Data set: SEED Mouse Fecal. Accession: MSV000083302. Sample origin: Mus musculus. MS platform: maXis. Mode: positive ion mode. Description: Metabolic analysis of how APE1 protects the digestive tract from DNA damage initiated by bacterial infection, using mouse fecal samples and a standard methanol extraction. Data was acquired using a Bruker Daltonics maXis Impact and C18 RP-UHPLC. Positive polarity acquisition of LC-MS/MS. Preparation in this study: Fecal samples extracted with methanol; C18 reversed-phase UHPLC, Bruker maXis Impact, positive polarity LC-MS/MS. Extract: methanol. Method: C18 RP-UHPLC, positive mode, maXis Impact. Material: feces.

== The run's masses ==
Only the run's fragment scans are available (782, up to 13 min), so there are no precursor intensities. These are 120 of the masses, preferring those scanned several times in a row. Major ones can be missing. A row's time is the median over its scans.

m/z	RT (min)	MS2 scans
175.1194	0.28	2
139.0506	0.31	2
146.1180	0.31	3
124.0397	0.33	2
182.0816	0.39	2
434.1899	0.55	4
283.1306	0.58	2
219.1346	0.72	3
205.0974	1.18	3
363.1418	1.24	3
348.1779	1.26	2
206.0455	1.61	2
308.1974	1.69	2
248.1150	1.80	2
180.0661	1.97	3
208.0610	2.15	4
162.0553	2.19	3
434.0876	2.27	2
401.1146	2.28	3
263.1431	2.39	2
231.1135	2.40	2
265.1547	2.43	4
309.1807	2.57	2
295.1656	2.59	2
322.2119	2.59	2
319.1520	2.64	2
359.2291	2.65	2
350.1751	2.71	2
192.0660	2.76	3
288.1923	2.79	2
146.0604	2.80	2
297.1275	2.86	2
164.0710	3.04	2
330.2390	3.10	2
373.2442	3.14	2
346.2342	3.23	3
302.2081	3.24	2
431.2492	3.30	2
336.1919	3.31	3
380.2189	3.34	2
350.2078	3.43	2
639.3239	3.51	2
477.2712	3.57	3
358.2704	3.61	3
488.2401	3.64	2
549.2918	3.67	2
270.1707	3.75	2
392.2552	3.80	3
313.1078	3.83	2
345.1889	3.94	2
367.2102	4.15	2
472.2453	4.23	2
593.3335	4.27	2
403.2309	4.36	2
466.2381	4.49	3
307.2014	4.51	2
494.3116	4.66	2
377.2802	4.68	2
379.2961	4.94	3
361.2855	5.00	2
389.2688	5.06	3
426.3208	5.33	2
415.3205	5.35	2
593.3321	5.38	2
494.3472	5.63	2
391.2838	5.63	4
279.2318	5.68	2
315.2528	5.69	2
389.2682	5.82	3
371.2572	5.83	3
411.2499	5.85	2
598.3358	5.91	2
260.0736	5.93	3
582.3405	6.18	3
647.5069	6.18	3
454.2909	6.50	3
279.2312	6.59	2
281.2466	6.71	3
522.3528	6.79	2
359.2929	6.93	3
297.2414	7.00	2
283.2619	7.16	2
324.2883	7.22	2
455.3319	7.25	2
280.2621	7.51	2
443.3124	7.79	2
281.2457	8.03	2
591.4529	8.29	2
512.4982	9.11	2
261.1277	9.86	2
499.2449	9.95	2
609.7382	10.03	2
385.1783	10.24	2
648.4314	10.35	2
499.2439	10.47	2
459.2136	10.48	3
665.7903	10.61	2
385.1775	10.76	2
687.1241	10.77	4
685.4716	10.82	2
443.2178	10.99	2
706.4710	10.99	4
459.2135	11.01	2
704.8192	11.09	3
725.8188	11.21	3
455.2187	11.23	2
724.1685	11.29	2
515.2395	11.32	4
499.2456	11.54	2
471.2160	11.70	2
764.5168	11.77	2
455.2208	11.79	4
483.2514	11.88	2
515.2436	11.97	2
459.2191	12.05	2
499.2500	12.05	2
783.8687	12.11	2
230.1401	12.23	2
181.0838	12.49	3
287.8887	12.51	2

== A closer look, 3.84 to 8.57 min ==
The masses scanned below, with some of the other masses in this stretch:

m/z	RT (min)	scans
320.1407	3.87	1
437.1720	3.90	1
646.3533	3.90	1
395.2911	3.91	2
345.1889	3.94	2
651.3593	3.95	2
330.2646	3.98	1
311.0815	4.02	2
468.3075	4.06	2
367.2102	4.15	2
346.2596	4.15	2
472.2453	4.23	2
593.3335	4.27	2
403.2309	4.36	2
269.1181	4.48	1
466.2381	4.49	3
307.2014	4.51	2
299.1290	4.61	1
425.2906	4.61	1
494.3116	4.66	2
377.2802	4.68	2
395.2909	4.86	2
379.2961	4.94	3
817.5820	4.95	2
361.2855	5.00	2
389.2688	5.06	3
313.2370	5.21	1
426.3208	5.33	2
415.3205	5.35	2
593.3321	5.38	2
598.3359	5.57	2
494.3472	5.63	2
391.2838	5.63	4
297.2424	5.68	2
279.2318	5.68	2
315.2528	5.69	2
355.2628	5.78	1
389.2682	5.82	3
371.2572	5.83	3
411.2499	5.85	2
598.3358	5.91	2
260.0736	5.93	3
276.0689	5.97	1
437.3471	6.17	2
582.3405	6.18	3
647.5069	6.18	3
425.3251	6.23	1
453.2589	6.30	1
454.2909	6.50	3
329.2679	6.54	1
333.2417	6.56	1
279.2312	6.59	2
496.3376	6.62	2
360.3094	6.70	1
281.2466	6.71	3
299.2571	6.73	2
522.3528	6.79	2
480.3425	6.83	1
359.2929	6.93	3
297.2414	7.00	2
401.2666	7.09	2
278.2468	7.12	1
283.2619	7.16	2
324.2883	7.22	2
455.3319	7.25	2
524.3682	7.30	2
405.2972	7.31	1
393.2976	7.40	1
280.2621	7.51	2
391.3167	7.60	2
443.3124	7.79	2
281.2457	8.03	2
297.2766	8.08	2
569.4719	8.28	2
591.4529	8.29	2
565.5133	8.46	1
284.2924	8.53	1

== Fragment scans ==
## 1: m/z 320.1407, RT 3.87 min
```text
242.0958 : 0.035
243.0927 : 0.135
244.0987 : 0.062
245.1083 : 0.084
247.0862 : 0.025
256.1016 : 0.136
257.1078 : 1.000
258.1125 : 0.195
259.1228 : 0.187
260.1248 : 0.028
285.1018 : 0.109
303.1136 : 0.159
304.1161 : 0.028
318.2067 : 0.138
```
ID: C19H18N3O2+; most likely C19H17N3O2 as [M+H]+. No structure assigned. This scan alone may not settle the call.
Fragment ions:
303.1136 C19H15N2O2+ (NH3 lost)
285.1018 C19H13N2O+ (H2O + NH3 lost)
259.1228 C18H15N2+ (CH3NO2 lost)
257.1078 C18H13N2+ (CH5NO2 lost)
245.1083 C17H13N2+ (C2H5NO2 lost)
243.0927 C17H11N2+ (C2H7NO2 lost)
Chance of each structure for C19H17N3O2 [M+H]+:
2-amino-3-[2-(1H-indol-3-yl)-1H-indol-3-yl]propanoic acid, NC(Cc1c(-c2c[nH]c3ccccc23)[nH]c2ccccc12)C(=O)O 0.14
other 0.86

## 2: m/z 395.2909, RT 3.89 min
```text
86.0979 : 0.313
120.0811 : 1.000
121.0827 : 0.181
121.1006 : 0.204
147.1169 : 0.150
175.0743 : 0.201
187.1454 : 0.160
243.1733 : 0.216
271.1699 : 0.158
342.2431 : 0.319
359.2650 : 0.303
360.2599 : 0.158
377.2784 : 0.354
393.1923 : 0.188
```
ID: Tentative composition C22H39N2O4+. This scan alone may not settle the call.
Fragment ions:
377.2784 C22H37N2O3+ (H2O lost)
342.2431 C22H32NO2+ (2 H2O + NH3 lost)
243.1733 C12H23N2O3+
187.1454 C9H19N2O2+
175.0743 C11H11O2+
147.1169 C11H15+
121.1006 C9H13+
120.0811 C8H10N+
86.0979 C5H12N+

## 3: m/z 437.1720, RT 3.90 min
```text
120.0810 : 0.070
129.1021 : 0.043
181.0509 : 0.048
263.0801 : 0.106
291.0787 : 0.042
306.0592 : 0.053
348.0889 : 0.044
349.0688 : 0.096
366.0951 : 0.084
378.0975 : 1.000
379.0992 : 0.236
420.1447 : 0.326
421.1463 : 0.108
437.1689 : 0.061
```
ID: Neutral losses: NH3 to 420.1447, C3H9N to 378.0975. Formula candidates: C22H26N2NaO6+ 0.19. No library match.

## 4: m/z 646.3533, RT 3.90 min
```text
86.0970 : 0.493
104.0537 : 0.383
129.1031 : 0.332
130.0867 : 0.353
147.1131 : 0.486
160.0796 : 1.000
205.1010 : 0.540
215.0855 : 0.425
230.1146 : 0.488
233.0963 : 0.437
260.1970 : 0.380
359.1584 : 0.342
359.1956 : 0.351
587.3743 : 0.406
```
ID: Low-mass fragments fit 86.0970 C5H12N+. Formula: undetermined. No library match.

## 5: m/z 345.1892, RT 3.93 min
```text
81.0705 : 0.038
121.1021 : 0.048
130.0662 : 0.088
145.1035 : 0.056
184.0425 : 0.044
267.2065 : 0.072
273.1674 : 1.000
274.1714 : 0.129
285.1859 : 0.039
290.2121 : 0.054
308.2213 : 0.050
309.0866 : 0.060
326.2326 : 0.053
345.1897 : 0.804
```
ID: C15H30NaO7+; most likely C15H30O7 as [M+Na]+. No structure assigned. This scan alone may not settle the call.
Fragment ions:
345.1897 precursor
121.1021 C9H13+
Chance of each structure for C15H30O7 [M+Na]+:
CCCCOCCOCCOCCOCCOCCC(=O)O 0.33
other 0.67

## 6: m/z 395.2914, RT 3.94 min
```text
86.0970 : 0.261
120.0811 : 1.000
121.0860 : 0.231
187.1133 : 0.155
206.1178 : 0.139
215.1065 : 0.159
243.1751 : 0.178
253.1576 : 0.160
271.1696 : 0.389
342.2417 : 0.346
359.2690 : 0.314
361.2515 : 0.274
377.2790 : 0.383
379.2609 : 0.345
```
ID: Tentative composition C22H39N2O4+. This scan alone may not settle the call.
Fragment ions:
379.2609 C21H35N2O4+ (CH4 lost)
377.2790 C22H37N2O3+ (H2O lost)
361.2515 C21H33N2O3+
359.2690 C22H35N2O2+ (2 H2O lost)
342.2417 C22H32NO2+ (2 H2O + NH3 lost)
253.1576 C13H21N2O3+
215.1065 C14H15O2+
206.1178 C12H16NO2+
187.1133 C13H15O+
120.0811 C8H10N+
86.0970 C5H12N+

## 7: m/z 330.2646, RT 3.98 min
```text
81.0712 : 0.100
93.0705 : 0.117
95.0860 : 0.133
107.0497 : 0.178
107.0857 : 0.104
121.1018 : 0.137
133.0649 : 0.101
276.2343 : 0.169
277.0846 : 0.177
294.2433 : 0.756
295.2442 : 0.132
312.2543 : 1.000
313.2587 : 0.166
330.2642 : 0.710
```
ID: C18H36NO4+; most likely C18H35NO4 as [M+H]+. No structure assigned.
Fragment ions:
330.2642 precursor
312.2543 C18H34NO3+ (H2O lost)
294.2433 C18H32NO2+ (2 H2O lost)
276.2343 C18H30NO+ (3 H2O lost)
133.0649 C9H9O+
121.1018 C9H13+
107.0857 C8H11+
107.0497 C7H7O+
95.0860 C7H11+
93.0705 C7H9+
81.0712 C6H9+

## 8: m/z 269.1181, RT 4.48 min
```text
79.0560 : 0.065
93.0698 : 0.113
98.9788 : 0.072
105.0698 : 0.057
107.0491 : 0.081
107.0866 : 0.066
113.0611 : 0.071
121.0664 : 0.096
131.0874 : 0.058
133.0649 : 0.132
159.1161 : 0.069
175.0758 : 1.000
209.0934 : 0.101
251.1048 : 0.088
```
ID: Tentative composition C17H17O3+.
Fragment ions:
251.1048 C17H15O2+ (H2O lost)
175.0758 C11H11O2+ (C6H6O lost)
133.0649 C9H9O+
131.0874 C10H11+
121.0664 C8H9O+
113.0611 C6H9O2+
107.0866 C8H11+
107.0491 C7H7O+
105.0698 C8H9+
93.0698 C7H9+
79.0560 C6H7+

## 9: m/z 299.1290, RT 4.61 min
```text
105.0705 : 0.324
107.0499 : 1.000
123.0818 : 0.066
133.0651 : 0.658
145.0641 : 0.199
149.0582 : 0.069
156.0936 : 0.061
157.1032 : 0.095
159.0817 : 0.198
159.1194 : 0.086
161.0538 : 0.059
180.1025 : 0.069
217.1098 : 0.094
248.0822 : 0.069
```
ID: C18H19O4+; most likely C18H18O4 as [M+H]+. No structure assigned.
Fragment ions:
159.0817 C11H11O+
157.1032 C12H13+
149.0582 C9H9O2+
145.0641 C10H9O+
133.0651 C9H9O+
123.0818 C8H11O+
107.0499 C7H7O+
105.0705 C8H9+

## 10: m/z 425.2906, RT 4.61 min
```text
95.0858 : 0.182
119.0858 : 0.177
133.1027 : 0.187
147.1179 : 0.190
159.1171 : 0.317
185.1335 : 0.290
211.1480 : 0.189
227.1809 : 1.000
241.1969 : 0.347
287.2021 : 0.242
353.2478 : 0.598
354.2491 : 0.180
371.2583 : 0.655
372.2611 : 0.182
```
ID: C24H41O6+; most likely C24H40O6 as [M+H]+. No structure assigned.
Fragment ions:
371.2583 C24H35O3+ (3 H2O lost)
353.2478 C24H33O2+
227.1809 C17H23+
211.1480 C16H19+
185.1335 C14H17+
159.1171 C12H15+
147.1179 C11H15+
133.1027 C10H13+
119.0858 C9H11+
95.0858 C7H11+
Chance of each structure for C24H40O6 [M+H]+:
CC(CCC(=O)O)C1CCC2C3C(O)C(O)C4CC(O)CCC4(C)C3CC(O)C12C 0.17
CC(CCC(=O)O)C1(O)CCC2C3C(O)CC4CC(O)CCC4(C)C3CC(O)C21C 0.12
CC(CCC(=O)O)C1C(O)CC2C3C(O)CC4CC(O)CCC4(C)C3CC(O)C21C 0.08
1beta-Hydroxycholic acid, CC(CCC(=O)O)C1CCC2C3C(O)CC4CC(O)CC(O)C4(C)C3CC(O)C12C 0.08
other 0.55

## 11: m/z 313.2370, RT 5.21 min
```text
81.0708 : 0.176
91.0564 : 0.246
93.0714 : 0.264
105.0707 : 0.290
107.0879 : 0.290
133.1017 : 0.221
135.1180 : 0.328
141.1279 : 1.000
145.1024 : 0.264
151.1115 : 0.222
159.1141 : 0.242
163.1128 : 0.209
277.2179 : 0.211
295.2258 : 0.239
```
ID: Composition C18H33O4+; not identified further.
Fragment ions:
295.2258 C18H31O3+ (H2O lost)
277.2179 C18H29O2+ (2 H2O lost)
163.1128 C11H15O+
151.1115 C10H15O+
145.1024 C11H13+
141.1279 C9H17O+
135.1180 C10H15+
133.1017 C10H13+
105.0707 C8H9+
93.0714 C7H9+
81.0708 C6H9+

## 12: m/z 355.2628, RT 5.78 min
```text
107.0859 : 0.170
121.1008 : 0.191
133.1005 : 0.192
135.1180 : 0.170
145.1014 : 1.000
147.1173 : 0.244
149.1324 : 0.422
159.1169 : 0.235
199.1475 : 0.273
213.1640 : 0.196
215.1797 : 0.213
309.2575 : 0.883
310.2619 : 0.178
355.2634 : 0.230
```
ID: Composition C24H35O2+; not identified further. Likely class: Steroids and steroid derivatives. May be an in-source fragment.
Fragment ions:
355.2634 precursor
309.2575 C23H33+ (CH2O2 lost)
215.1797 C16H23+
213.1640 C16H21+
199.1475 C15H19+
159.1169 C12H15+
149.1324 C11H17+
147.1173 C11H15+
145.1014 C11H13+
135.1180 C10H15+
133.1005 C10H13+
121.1008 C9H13+
107.0859 C8H11+

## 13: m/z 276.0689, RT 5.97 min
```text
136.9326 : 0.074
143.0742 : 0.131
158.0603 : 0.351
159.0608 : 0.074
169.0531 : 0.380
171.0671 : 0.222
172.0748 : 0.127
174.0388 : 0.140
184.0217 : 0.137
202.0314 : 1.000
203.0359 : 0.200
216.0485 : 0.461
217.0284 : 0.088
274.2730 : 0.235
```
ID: Composition C14H14NO3S+; not identified further.
Fragment ions:
216.0485 C12H10NOS+ (C2H4O2 lost)
202.0314 C11H8NOS+ (C3H6O2 lost)
184.0217 C11H6NS+ (C3H8O3 lost)
174.0388 C10H8NS+
172.0748 C11H10NO+
158.0603 C10H8NO+

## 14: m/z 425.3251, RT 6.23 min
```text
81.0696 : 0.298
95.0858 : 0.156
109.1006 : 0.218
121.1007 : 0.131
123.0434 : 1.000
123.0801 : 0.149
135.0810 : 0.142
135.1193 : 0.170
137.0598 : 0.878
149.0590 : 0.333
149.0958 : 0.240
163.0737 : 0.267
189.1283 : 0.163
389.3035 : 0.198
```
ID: C25H45O5+; most likely C25H44O5 as [M+H]+. No structure assigned.
Fragment ions:
389.3035 C25H41O3+ (2 H2O lost)
189.1283 C13H17O+
163.0737 C10H11O2+
149.0958 C10H13O+
149.0590 C9H9O2+
137.0598 C8H9O2+
135.0810 C9H11O+
123.0801 C8H11O+
123.0434 C7H7O2+
121.1007 C9H13+
109.1006 C8H13+
95.0858 C7H11+
81.0696 C6H9+

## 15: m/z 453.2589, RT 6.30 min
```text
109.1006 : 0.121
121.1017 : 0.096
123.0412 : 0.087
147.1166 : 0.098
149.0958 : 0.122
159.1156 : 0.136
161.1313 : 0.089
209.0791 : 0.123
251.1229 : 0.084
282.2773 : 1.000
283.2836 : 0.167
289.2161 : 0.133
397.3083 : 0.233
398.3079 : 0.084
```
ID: Formula: undetermined. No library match.

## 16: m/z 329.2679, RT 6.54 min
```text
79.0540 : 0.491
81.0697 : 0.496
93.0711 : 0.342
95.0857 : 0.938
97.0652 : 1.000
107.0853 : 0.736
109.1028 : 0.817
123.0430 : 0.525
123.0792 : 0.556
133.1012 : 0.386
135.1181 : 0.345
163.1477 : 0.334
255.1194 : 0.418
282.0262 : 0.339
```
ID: C19H37O4+; most likely C19H36O4 as [M+H]+. No structure assigned.
Fragment ions:
163.1477 C12H19+
135.1181 C10H15+
133.1012 C10H13+
123.0792 C8H11O+
123.0430 C7H7O2+
109.1028 C8H13+
107.0853 C8H11+
97.0652 C6H9O+
95.0857 C7H11+
93.0711 C7H9+
81.0697 C6H9+
79.0540 C6H7+
Chance of each structure for C19H36O4 [M+H]+:
Avocadene 1-acetate, C=CCCCCCCCCCCCC(O)CC(O)COC(C)=O 0.06
CCC=CC(CC)CC(O)(CC)CC(CC)C(O)CC(=O)OC 0.05
CCCCC(CC)CC1(CC)CC(CC)C(CC(=O)OC)OO1 0.03
other 0.86

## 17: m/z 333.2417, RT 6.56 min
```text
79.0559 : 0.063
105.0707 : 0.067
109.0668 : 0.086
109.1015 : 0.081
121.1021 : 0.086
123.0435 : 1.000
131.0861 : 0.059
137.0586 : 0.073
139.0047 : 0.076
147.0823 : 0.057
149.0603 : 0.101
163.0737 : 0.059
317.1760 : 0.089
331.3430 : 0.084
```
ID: C21H33O3+; most likely C21H32O3 as [M+H]+. No structure assigned.
Fragment ions:
163.0737 C10H11O2+
149.0603 C9H9O2+
147.0823 C10H11O+
137.0586 C8H9O2+
131.0861 C10H11+
123.0435 C7H7O2+
121.1021 C9H13+
109.1015 C8H13+
109.0668 C7H9O+
105.0707 C8H9+
79.0559 C6H7+

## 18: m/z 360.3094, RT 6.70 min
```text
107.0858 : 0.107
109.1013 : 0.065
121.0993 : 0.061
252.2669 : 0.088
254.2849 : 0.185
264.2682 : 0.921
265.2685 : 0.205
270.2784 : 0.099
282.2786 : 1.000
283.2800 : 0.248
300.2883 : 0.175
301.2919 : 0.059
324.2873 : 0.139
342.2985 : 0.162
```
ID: Composition C20H42NO4+; not identified further.
Fragment ions:
342.2985 C20H40NO3+ (H2O lost)
324.2873 C20H38NO2+ (2 H2O lost)
300.2883 C18H38NO2+ (C2H4O2 lost)
282.2786 C18H36NO+ (C2H6O3 lost)
270.2784 C17H36NO+ (C3H6O3 lost)
264.2682 C18H34N+
254.2849 C17H36N+
252.2669 C17H34N+
109.1013 C8H13+
107.0858 C8H11+

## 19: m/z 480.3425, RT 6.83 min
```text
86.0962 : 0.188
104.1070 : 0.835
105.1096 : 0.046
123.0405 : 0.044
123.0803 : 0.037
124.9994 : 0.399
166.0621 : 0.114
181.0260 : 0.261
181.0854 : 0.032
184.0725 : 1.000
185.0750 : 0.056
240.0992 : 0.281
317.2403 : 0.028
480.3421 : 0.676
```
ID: C24H51NO6P+; most likely C24H50NO6P as [M+H]+. No structure assigned. Likely class: Glycerophospholipids.
Fragment ions:
480.3421 precursor
240.0992 C8H19NO5P+
184.0725 C5H15NO4P+
181.0260 C5H10O5P+
166.0621 C5H13NO3P+
124.9994 C2H6O4P+
104.1070 C5H14NO+
86.0962 C5H12N+

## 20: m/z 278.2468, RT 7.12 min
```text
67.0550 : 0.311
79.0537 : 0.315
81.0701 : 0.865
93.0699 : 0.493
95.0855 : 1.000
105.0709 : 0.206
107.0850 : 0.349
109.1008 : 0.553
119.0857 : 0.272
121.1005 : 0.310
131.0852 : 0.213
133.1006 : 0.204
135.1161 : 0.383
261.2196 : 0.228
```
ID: Composition C18H32NO+; not identified further.
Fragment ions:
261.2196 C18H29O+ (NH3 lost)
135.1161 C10H15+
133.1006 C10H13+
131.0852 C10H11+
121.1005 C9H13+
119.0857 C9H11+
109.1008 C8H13+
107.0850 C8H11+
105.0709 C8H9+
95.0855 C7H11+
93.0699 C7H9+
81.0701 C6H9+
79.0537 C6H7+
67.0550 C5H7+

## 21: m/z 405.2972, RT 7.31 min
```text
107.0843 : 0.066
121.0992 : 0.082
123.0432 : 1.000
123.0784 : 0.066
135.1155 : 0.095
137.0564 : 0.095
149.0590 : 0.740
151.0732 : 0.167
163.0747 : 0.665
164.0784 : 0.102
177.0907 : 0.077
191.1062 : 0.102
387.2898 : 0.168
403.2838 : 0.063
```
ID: Composition C25H41O4+; not identified further.
Fragment ions:
387.2898 C25H39O3+ (H2O lost)
191.1062 C12H15O2+
177.0907 C11H13O2+
163.0747 C10H11O2+
149.0590 C9H9O2+
135.1155 C10H15+
123.0432 C7H7O2+
107.0843 C8H11+

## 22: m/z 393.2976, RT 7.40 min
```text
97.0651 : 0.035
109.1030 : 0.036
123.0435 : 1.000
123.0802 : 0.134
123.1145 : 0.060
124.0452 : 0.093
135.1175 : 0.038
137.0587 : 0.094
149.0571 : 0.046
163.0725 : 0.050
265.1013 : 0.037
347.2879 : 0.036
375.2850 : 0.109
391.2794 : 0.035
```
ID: C24H41O4+; most likely C24H40O4 as [M+H]+. No structure assigned.
Fragment ions:
137.0587 C8H9O2+
123.0802 C8H11O+
123.0435 C7H7O2+

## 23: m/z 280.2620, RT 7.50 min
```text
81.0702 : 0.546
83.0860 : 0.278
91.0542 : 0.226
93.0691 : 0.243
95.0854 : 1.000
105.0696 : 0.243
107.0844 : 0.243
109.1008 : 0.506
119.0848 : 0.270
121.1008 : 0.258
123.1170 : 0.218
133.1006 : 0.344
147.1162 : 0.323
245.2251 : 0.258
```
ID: Composition C18H34NO+; not identified further.
Fragment ions:
245.2251 C18H29+ (H2O + NH3 lost)
147.1162 C11H15+
133.1006 C10H13+
123.1170 C9H15+
121.1008 C9H13+
119.0848 C9H11+
109.1008 C8H13+
107.0844 C8H11+
105.0696 C8H9+
95.0854 C7H11+
93.0691 C7H9+
91.0542 C7H7+
83.0860 C6H11+
81.0702 C6H9+

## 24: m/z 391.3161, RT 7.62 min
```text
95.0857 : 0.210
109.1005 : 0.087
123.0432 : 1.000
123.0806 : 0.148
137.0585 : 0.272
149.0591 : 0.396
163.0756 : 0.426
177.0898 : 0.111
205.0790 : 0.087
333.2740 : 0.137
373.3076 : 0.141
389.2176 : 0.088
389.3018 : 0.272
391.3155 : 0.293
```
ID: Neutral losses: H2O to 373.3076. Formula: undetermined. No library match.

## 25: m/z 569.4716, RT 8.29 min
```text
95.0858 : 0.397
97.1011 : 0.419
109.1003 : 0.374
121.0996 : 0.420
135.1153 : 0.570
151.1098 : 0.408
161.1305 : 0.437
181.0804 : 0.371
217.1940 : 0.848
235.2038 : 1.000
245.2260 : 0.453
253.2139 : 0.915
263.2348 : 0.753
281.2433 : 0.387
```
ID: Tentative composition C34H65O6+. This ion alone may not settle the call.
Fragment ions:
263.2348 C18H31O+
253.2139 C16H29O2+
245.2260 C18H29+
235.2038 C16H27O+
217.1940 C16H25+
135.1153 C10H15+
121.0996 C9H13+
109.1003 C8H13+
97.1011 C7H13+
95.0858 C7H11+

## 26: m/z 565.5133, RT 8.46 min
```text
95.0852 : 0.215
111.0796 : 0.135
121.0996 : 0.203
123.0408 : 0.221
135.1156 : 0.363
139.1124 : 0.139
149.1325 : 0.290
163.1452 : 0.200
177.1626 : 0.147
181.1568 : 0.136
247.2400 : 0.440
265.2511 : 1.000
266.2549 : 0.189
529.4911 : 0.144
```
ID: Composition C36H69O4+; not identified further.
Fragment ions:
265.2511 C18H33O+
247.2400 C18H31+
181.1568 C12H21O+
177.1626 C13H21+
149.1325 C11H17+
139.1124 C9H15O+
135.1156 C10H15+
121.0996 C9H13+
111.0796 C7H11O+
95.0852 C7H11+

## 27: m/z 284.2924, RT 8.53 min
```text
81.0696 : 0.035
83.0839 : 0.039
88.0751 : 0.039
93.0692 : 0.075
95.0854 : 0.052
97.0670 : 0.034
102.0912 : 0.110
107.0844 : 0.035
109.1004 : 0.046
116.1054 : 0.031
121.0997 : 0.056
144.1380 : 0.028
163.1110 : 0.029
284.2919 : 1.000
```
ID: Tentative composition C18H38NO+.
Fragment ions:
284.2919 precursor
144.1380 C8H18NO+
121.0997 C9H13+
116.1054 C6H14NO+
109.1004 C8H13+
107.0844 C8H11+
102.0912 C5H12NO+
95.0854 C7H11+
93.0692 C7H9+
88.0751 C4H10NO+
83.0839 C6H11+
81.0696 C6H9+

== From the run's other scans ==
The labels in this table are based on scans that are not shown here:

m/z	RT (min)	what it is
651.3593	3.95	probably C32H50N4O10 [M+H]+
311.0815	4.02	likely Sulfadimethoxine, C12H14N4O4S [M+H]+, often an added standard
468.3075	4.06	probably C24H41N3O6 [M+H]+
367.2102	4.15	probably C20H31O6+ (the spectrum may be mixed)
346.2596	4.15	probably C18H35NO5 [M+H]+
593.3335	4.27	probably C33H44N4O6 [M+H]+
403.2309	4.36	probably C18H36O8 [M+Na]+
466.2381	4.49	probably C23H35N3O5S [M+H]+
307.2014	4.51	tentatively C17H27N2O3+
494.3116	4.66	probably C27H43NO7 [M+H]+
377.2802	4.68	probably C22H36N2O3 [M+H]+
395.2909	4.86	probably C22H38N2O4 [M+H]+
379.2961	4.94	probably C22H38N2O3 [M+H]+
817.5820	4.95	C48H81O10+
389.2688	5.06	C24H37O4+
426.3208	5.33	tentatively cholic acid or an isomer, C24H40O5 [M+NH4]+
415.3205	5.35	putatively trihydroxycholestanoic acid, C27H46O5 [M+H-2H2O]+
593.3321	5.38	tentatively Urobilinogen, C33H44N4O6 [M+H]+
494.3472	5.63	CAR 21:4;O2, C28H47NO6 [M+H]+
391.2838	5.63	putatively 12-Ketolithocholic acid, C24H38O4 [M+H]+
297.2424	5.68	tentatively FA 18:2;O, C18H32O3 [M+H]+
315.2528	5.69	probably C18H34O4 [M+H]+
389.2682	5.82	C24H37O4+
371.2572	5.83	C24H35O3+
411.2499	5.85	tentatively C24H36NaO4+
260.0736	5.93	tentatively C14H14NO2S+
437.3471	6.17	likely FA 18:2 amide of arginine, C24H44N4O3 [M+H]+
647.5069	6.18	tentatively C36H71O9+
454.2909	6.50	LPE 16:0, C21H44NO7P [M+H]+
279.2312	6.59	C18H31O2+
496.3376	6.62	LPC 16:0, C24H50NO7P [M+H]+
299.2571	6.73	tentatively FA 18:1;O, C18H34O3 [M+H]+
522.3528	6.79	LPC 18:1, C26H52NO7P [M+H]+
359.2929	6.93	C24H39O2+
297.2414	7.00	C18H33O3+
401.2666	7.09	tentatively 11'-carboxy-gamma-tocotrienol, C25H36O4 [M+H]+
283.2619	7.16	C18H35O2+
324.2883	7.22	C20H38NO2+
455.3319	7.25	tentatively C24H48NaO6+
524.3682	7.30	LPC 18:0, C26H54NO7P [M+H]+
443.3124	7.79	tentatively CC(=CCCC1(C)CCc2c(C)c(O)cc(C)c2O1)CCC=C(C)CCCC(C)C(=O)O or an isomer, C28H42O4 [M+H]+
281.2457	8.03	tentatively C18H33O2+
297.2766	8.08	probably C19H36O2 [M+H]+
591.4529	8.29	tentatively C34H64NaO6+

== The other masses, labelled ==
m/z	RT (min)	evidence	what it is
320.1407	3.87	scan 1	probably C19H17N3O2 [M+H]+
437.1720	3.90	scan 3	no label
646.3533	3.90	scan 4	no label
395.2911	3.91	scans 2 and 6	tentatively C22H39N2O4+
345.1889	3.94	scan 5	probably C15H30O7 [M+Na]+
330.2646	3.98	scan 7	probably C18H35NO4 [M+H]+
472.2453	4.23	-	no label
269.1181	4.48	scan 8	tentatively C17H17O3+
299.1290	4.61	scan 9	probably C18H18O4 [M+H]+
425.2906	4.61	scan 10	probably C24H40O6 [M+H]+
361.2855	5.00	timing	probably [M+H-H2O]+ of the molecule that gives 379.2961 (C22H38N2O3)
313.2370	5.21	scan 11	C18H33O4+
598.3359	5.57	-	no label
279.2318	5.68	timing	probably [M+H-H2O]+ of the molecule that gives 297.2424 (tentatively FA 18:2;O)
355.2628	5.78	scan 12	C24H35O2+
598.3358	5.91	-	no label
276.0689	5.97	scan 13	C14H14NO3S+
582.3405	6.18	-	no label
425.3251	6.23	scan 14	probably C25H44O5 [M+H]+
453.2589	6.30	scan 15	no label
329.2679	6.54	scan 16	probably C19H36O4 [M+H]+
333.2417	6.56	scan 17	probably C21H32O3 [M+H]+
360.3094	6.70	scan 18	C20H42NO4+
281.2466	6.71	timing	probably [M+H-H2O]+ of the molecule that gives 299.2571 (tentatively FA 18:1;O)
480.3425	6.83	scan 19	probably C24H50NO6P [M+H]+
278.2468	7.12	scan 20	C18H32NO+
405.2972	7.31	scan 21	C25H41O4+
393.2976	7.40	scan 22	probably C24H40O4 [M+H]+
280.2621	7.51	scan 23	C18H34NO+
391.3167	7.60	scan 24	no label
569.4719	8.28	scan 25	tentatively C34H65O6+
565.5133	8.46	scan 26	C36H69O4+
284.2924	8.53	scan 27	tentatively C18H38NO+

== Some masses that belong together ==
- At 4.94 min, 2 masses probably come from one molecule, C22H38N2O3: 379.2961 [M+H]+ and 361.2855 [M+H-H2O]+.
- At 5.68 min, 2 masses probably come from one molecule, tentatively FA 18:2;O (C18H32O3): 297.2424 [M+H]+ and 279.2318 [M+H-H2O]+.
- At 6.73 min, 2 masses probably come from one molecule, tentatively FA 18:1;O (C18H34O3): 299.2571 [M+H]+ and 281.2466 [M+H-H2O]+.